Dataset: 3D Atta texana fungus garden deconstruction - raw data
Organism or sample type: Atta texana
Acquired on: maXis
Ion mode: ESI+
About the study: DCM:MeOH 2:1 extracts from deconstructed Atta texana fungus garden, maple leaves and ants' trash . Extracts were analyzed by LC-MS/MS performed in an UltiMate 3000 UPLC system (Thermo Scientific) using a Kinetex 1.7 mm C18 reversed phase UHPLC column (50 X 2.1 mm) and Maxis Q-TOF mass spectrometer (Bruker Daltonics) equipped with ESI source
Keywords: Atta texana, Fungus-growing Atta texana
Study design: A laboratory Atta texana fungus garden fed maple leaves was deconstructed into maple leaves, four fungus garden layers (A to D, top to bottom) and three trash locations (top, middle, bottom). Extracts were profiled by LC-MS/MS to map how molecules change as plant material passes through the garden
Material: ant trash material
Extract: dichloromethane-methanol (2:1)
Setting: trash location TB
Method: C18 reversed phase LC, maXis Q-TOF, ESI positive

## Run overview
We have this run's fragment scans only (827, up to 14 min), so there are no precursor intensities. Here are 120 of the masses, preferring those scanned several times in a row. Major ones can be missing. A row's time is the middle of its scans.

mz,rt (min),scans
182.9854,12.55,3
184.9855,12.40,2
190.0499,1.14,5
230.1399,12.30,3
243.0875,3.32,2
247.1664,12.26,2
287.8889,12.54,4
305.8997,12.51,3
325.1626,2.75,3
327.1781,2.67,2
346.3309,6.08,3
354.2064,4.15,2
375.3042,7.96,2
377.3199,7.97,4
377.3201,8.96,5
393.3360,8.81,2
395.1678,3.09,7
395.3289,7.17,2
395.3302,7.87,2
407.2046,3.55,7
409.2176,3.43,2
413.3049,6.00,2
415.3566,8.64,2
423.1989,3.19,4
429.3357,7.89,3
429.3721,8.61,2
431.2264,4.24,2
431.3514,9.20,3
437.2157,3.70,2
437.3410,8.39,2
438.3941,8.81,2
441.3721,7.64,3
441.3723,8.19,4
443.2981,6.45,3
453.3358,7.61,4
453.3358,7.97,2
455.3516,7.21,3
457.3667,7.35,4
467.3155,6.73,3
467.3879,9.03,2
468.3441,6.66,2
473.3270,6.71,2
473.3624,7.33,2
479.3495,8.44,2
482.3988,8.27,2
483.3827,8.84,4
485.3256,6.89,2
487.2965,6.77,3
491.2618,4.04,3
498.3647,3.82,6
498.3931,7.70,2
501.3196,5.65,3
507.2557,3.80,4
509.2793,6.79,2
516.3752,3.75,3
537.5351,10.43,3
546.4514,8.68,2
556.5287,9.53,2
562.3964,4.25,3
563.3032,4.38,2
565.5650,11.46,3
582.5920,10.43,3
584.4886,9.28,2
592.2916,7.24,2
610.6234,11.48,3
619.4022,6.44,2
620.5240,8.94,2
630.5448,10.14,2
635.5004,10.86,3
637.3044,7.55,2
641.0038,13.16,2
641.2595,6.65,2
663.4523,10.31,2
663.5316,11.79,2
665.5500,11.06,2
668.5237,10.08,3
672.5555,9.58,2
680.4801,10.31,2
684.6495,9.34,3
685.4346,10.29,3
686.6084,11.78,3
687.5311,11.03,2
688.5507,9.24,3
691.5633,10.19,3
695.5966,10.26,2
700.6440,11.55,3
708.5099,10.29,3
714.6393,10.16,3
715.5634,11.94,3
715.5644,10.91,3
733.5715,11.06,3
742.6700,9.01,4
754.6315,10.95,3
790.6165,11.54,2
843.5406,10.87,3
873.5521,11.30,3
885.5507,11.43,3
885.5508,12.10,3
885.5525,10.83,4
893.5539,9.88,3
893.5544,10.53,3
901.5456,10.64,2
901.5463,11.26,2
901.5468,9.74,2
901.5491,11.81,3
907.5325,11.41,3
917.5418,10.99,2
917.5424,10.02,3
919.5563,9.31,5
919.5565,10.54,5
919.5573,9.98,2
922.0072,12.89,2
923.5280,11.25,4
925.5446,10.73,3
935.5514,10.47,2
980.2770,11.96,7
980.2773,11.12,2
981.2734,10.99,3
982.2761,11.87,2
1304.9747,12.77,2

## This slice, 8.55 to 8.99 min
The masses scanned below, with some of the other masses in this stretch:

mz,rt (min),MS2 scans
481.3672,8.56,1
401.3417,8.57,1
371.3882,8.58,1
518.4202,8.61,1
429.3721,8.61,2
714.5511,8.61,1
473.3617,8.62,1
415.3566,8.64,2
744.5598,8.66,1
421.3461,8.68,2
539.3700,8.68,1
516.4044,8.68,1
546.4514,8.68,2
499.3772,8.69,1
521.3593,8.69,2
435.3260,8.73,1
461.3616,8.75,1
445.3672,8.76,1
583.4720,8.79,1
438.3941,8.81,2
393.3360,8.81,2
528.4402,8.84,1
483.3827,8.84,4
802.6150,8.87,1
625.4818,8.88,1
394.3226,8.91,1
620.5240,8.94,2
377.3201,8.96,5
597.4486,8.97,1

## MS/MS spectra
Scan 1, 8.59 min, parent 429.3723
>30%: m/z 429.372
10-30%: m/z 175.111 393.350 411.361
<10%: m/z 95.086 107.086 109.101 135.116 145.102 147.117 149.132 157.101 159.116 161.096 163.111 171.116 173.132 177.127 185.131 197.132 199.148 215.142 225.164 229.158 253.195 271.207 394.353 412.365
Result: Composition C29H49O2+; not identified further. Estimated probability 1.00.
Fragment ions:
95.086 = C7H11+
107.086 = C8H11+
109.101 = C8H13+
135.116 = C10H15+
145.102 = C11H13+
147.117 = C11H15+
149.132 = C11H17+
157.101 = C12H13+
159.116 = C12H15+
161.096 = C11H13O+
163.111 = C11H15O+
171.116 = C13H15+
173.132 = C13H17+
175.111 = C12H15O+
177.127 = C12H17O+
185.131 = C14H17+
197.132 = C15H17+
199.148 = C15H19+
215.142 = C15H19O+
225.164 = C17H21+
229.158 = C16H21O+
271.207 = C19H27O+
393.350 = C29H45+ (loss of 2 H2O)
411.361 = C29H47O+ (loss of H2O)
429.372 = C29H49O2+ precursor

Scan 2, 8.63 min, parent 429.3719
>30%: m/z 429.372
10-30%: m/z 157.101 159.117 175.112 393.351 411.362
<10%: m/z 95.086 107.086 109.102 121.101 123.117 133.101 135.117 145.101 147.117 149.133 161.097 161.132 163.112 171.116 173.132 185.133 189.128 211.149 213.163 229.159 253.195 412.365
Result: Composition C29H49O2+; not identified further. Estimated probability 1.00.
Fragment ions:
95.086 = C7H11+
107.086 = C8H11+
109.102 = C8H13+
121.101 = C9H13+
123.117 = C9H15+
133.101 = C10H13+
135.117 = C10H15+
145.101 = C11H13+
147.117 = C11H15+
149.133 = C11H17+
157.101 = C12H13+
159.117 = C12H15+
161.132 = C12H17+
163.112 = C11H15O+
171.116 = C13H15+
173.132 = C13H17+
175.112 = C12H15O+
185.133 = C14H17+
189.128 = C13H17O+
211.149 = C16H19+
213.163 = C16H21+
229.159 = C16H21O+
393.351 = C29H45+ (loss of 2 H2O)
411.362 = C29H47O+ (loss of H2O)
429.372 = C29H49O2+ precursor

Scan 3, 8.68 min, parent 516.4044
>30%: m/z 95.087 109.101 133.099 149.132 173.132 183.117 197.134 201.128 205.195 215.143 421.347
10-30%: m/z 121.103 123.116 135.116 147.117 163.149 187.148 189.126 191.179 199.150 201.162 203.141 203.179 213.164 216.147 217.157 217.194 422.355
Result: C32H54NO4+; most likely C32H50O4 as [M+NH4]+. No structure assigned. Estimated probability 0.95.
Fragment ions:
109.101 = C8H13+
123.116 = C9H15+
135.116 = C10H15+
147.117 = C11H15+
149.132 = C11H17+
173.132 = C13H17+
183.117 = C14H15+
187.148 = C14H19+
191.179 = C14H23+
201.128 = C14H17O+
203.179 = C15H23+
205.195 = C15H25+
213.164 = C16H21+
215.143 = C15H19O+
217.194 = C16H25+
421.347 = C30H45O+
422.355 = C30H46O+•

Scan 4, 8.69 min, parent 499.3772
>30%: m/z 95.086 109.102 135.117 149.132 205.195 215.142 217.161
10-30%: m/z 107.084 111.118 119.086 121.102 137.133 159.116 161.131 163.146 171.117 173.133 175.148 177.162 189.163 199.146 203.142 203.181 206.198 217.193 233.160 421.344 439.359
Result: Elutes with scan 3, and the two masses fit one molecule, C32H50O4, as [M+NH4]+ there and [M+H]+ here. That would make the ion C32H51O4+.
Fragment ions:
95.086 = C7H11+
109.102 = C8H13+
111.118 = C8H15+
119.086 = C9H11+
121.102 = C9H13+
135.117 = C10H15+
137.133 = C10H17+
149.132 = C11H17+
159.116 = C12H15+
171.117 = C13H15+
173.133 = C13H17+
175.148 = C13H19+
189.163 = C14H21+
203.142 = C14H19O+
205.195 = C15H25+
215.142 = C15H19O+
439.359 = C30H47O2+ (loss of C2H4O2)

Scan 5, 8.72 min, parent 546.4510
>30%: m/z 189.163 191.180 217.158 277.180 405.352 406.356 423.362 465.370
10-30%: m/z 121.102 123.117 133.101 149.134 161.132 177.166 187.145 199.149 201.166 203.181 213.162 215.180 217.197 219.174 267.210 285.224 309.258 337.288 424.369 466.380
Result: C34H60NO4+; most likely C34H56O4 as [M+NH4]+. No structure assigned. Estimated probability 0.88.
Fragment ions:
121.102 = C9H13+
123.117 = C9H15+
133.101 = C10H13+
161.132 = C12H17+
189.163 = C14H21+
191.180 = C14H23+
199.149 = C15H19+
217.158 = C15H21O+
219.174 = C15H23O+
267.210 = C20H27+
277.180 = C17H25O3+
424.369 = C30H48O+•
465.370 = C32H49O2+
466.380 = C32H50O2+•

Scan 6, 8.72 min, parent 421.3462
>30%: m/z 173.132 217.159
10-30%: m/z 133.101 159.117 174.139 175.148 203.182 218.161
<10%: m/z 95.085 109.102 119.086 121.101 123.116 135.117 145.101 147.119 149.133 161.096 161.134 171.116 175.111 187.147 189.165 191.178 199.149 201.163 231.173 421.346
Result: Composition C30H45O+; not identified further. Estimated probability 0.98.
Fragment ions:
95.085 = C7H11+
109.102 = C8H13+
119.086 = C9H11+
121.101 = C9H13+
123.116 = C9H15+
133.101 = C10H13+
135.117 = C10H15+
145.101 = C11H13+
149.133 = C11H17+
159.117 = C12H15+
161.096 = C11H13O+
171.116 = C13H15+
173.132 = C13H17+
175.111 = C12H15O+
175.148 = C13H19+
191.178 = C14H23+
201.163 = C15H21+
217.159 = C15H21O+
421.346 = C30H45O+ precursor

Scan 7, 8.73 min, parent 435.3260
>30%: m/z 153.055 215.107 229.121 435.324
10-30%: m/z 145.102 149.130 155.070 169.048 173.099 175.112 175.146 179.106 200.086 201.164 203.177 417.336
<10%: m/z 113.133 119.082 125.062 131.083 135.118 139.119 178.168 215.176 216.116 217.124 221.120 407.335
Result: Fragments with one fitting formula: 155.070 C8H11O3+, 153.055 C8H9O3+, 145.102 C11H13+, 113.133 C8H17+. No confident formula. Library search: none.

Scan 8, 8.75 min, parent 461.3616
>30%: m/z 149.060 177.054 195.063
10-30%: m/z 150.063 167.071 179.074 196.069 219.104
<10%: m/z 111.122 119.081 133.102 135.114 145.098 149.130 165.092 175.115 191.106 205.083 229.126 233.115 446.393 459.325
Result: Fragments with one fitting formula: 167.071 C9H11O3+, 165.092 C10H13O2+, 119.081 C4H11N2O2+. No confident formula. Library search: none.

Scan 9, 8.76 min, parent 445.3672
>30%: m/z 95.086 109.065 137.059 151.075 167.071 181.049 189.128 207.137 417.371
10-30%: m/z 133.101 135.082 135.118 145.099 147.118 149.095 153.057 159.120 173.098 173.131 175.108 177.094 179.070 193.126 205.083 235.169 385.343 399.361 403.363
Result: Composition C29H49O3+; not identified further.

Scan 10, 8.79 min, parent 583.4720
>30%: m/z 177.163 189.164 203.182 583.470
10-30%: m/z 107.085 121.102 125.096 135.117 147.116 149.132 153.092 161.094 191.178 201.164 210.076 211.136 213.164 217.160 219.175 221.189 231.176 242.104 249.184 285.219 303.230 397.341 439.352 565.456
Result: Composition C38H63O4+; not identified further. This scan alone may not settle the call.

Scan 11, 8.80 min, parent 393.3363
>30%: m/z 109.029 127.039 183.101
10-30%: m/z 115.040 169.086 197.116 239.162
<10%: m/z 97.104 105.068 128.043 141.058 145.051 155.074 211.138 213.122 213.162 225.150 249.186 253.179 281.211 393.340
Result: Ion formula probably C25H45O3+. This scan alone may not settle the call. Estimated probability 0.81.
Fragment ions:
109.029 = C6H5O2+
115.040 = C5H7O3+
127.039 = C6H7O3+
169.086 = C9H13O3+
183.101 = C10H15O3+
197.116 = C11H17O3+
253.179 = C15H25O3+
281.211 = C17H29O3+
393.340 = C25H45O3+ precursor
Candidates for C25H44O3 [M+H]+, with the chance of each:
CCC1C(O)C2C3CCC(C(C)CCO)C3(C)CCC2C2(C)CCC(O)CC12 (0.09)
3-(8-butylpentadecan-8-yloxy)benzene-1,2-diol, CCCCCCCC(CCCC)(CCCCCCC)Oc1cccc(O)c1O (0.04)
3-(6-pentyltetradecan-6-yloxy)benzene-1,2-diol, CCCCCCCCC(CCCCC)(CCCCC)Oc1cccc(O)c1O (0.04)
3-(7-hexyltridecan-7-yloxy)benzene-1,2-diol, CCCCCCC(CCCCCC)(CCCCCC)Oc1cccc(O)c1O (0.03)
other (0.80)

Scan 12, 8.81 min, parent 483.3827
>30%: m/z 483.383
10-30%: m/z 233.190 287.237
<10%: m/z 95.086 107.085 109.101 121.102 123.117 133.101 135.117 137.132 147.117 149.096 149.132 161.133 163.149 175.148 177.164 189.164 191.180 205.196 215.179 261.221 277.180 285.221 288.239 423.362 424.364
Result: Composition C32H51O3+; not identified further. Estimated probability 1.00.
Fragment ions:
95.086 = C7H11+
107.085 = C8H11+
109.101 = C8H13+
121.102 = C9H13+
123.117 = C9H15+
133.101 = C10H13+
135.117 = C10H15+
137.132 = C10H17+
147.117 = C11H15+
149.096 = C10H13O+
149.132 = C11H17+
175.148 = C13H19+
177.164 = C13H21+
189.164 = C14H21+
191.180 = C14H23+
205.196 = C15H25+
215.179 = C16H23+
233.190 = C16H25O+
261.221 = C18H29O+
277.180 = C17H25O3+
285.221 = C20H29O+
287.237 = C20H31O+
423.362 = C30H47O+ (loss of C2H4O2)
483.383 = C32H51O3+ precursor

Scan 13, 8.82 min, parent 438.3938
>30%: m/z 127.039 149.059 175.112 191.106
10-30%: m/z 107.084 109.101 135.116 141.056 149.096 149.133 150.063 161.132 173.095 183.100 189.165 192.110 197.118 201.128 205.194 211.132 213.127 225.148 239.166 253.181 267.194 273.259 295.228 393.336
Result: Ion formula probably C27H52NO3+. This scan alone may not settle the call. Estimated probability 0.81.
Fragment ions:
109.101 = C8H13+
127.039 = C6H7O3+
135.116 = C10H15+
149.059 = C9H9O2+
149.096 = C10H13O+
149.133 = C11H17+
161.132 = C12H17+
173.095 = C12H13O+
175.112 = C12H15O+
191.106 = C12H15O2+
201.128 = C14H17O+
211.132 = C12H19O3+
225.148 = C13H21O3+
253.181 = C15H25O3+
267.194 = C16H27O3+
295.228 = C18H31O3+
393.336 = C25H45O3+ (loss of C2H7N)

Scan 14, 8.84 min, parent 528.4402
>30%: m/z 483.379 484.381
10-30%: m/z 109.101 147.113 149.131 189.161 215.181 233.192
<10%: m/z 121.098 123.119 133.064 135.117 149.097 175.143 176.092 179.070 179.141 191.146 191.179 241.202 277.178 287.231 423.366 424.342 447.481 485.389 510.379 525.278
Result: Ion formula probably C34H58NO3+. This scan alone may not settle the call.

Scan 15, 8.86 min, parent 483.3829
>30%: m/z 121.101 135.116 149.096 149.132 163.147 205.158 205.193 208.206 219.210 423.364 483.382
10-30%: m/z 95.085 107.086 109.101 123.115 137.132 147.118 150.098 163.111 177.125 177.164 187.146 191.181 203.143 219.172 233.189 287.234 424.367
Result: C32H51O3+; most likely C32H50O3 as [M+H]+. No structure assigned. Estimated probability 0.99.
Fragment ions:
95.085 = C7H11+
107.086 = C8H11+
109.101 = C8H13+
121.101 = C9H13+
135.116 = C10H15+
137.132 = C10H17+
147.118 = C11H15+
149.096 = C10H13O+
149.132 = C11H17+
163.111 = C11H15O+
177.164 = C13H21+
203.143 = C14H19O+
205.158 = C14H21O+
219.210 = C16H27+
233.189 = C16H25O+
483.382 = C32H51O3+ precursor

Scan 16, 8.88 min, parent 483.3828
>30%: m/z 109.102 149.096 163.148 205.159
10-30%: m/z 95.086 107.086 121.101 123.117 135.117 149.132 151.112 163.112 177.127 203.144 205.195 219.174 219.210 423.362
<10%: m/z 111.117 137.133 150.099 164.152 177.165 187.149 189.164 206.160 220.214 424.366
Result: C32H51O3+; most likely C32H50O3 as [M+H]+. No structure assigned. Estimated probability 0.99.
Fragment ions:
95.086 = C7H11+
107.086 = C8H11+
109.102 = C8H13+
111.117 = C8H15+
121.101 = C9H13+
123.117 = C9H15+
135.117 = C10H15+
137.133 = C10H17+
149.096 = C10H13O+
149.132 = C11H17+
151.112 = C10H15O+
163.112 = C11H15O+
163.148 = C12H19+
177.127 = C12H17O+
177.165 = C13H21+
189.164 = C14H21+
203.144 = C14H19O+
205.159 = C14H21O+
205.195 = C15H25+
219.174 = C15H23O+
219.210 = C16H27+
423.362 = C30H47O+ (loss of C2H4O2)

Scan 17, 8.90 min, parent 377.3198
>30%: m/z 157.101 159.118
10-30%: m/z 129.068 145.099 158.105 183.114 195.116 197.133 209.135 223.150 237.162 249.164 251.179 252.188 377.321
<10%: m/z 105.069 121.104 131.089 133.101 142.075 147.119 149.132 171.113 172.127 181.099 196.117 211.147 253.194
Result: Ion formula probably C28H41+. This scan alone may not settle the call. Estimated probability 0.84.
Fragment ions:
105.069 = C8H9+
133.101 = C10H13+
149.132 = C11H17+
157.101 = C12H13+
159.118 = C12H15+
197.133 = C15H17+
211.147 = C16H19+
249.164 = C19H21+
251.179 = C19H23+
252.188 = C19H24+•
377.321 = C28H41+ precursor
Candidates, with the chance of each:
1alpha-hydroxyvitamin D2, C=C1C(=CC=C2CCCC3(C)C2CCC3C(C)C=CC(C)C(C)C)CC(O)CC1O as [M+H-2H2O]+ (0.25)
Cc1c2c(cc3c1CCC1(C)C3CCC1C(C)C=CC(C)C(C)C)CCC=C2 as [M+H]+ (0.14)
Cc1c2c(cc3c1CCC1(C)C3=CCC1C(C)C=CC(C)C(C)C)CCCC2 as [M+H]+ (0.05)
other (0.56)

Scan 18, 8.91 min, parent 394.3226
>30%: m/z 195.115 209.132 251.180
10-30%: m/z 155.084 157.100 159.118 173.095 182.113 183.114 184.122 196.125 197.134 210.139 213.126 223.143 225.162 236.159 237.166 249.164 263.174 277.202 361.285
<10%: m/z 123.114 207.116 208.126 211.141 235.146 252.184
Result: Fragments with one fitting formula: 157.100 C12H13+. No confident formula. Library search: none.

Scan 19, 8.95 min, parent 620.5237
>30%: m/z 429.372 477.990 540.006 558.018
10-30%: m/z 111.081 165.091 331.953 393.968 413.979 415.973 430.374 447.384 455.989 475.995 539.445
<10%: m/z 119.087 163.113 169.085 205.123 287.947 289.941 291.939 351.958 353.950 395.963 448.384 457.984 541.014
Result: Ion formula probably C38H70NO5+. Some main peaks are unassigned, so the spectrum may be mixed.

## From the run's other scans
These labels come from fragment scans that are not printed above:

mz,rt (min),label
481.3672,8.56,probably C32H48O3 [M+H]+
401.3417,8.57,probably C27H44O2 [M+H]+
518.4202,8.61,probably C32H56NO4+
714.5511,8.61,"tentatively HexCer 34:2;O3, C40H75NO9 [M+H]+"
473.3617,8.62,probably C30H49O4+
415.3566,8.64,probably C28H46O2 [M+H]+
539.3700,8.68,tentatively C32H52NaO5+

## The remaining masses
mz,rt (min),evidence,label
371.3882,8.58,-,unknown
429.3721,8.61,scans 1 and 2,C29H49O2+
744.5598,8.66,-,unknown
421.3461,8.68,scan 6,C30H45O+
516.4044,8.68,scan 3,probably C32H50O4 [M+NH4]+
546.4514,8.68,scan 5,probably C34H56O4 [M+NH4]+
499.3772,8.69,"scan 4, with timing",probably [M+H]+ of the molecule that gives 516.4044 (C32H50O4)
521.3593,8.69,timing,probably [M+Na]+ of the molecule that gives 516.4044 (C32H50O4)
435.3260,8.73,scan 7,unknown
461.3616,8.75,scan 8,unknown
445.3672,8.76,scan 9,probably C29H49O3+
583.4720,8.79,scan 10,probably C38H63O4+
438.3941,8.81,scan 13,tentatively C27H52NO3+
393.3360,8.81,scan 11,tentatively C25H45O3+
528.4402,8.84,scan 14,tentatively C34H58NO3+
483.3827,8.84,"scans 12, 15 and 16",probably C32H50O3 [M+H]+
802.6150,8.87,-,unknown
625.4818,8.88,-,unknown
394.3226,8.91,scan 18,unknown
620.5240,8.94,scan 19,tentatively C38H70NO5+ (the spectrum may be mixed)
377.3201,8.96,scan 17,tentatively C28H41+
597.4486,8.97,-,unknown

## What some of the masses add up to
- At 8.68 min, 3 masses probably come from one molecule, C32H50O4: 516.4044 [M+NH4]+, 499.3772 [M+H]+ and 521.3593 [M+Na]+.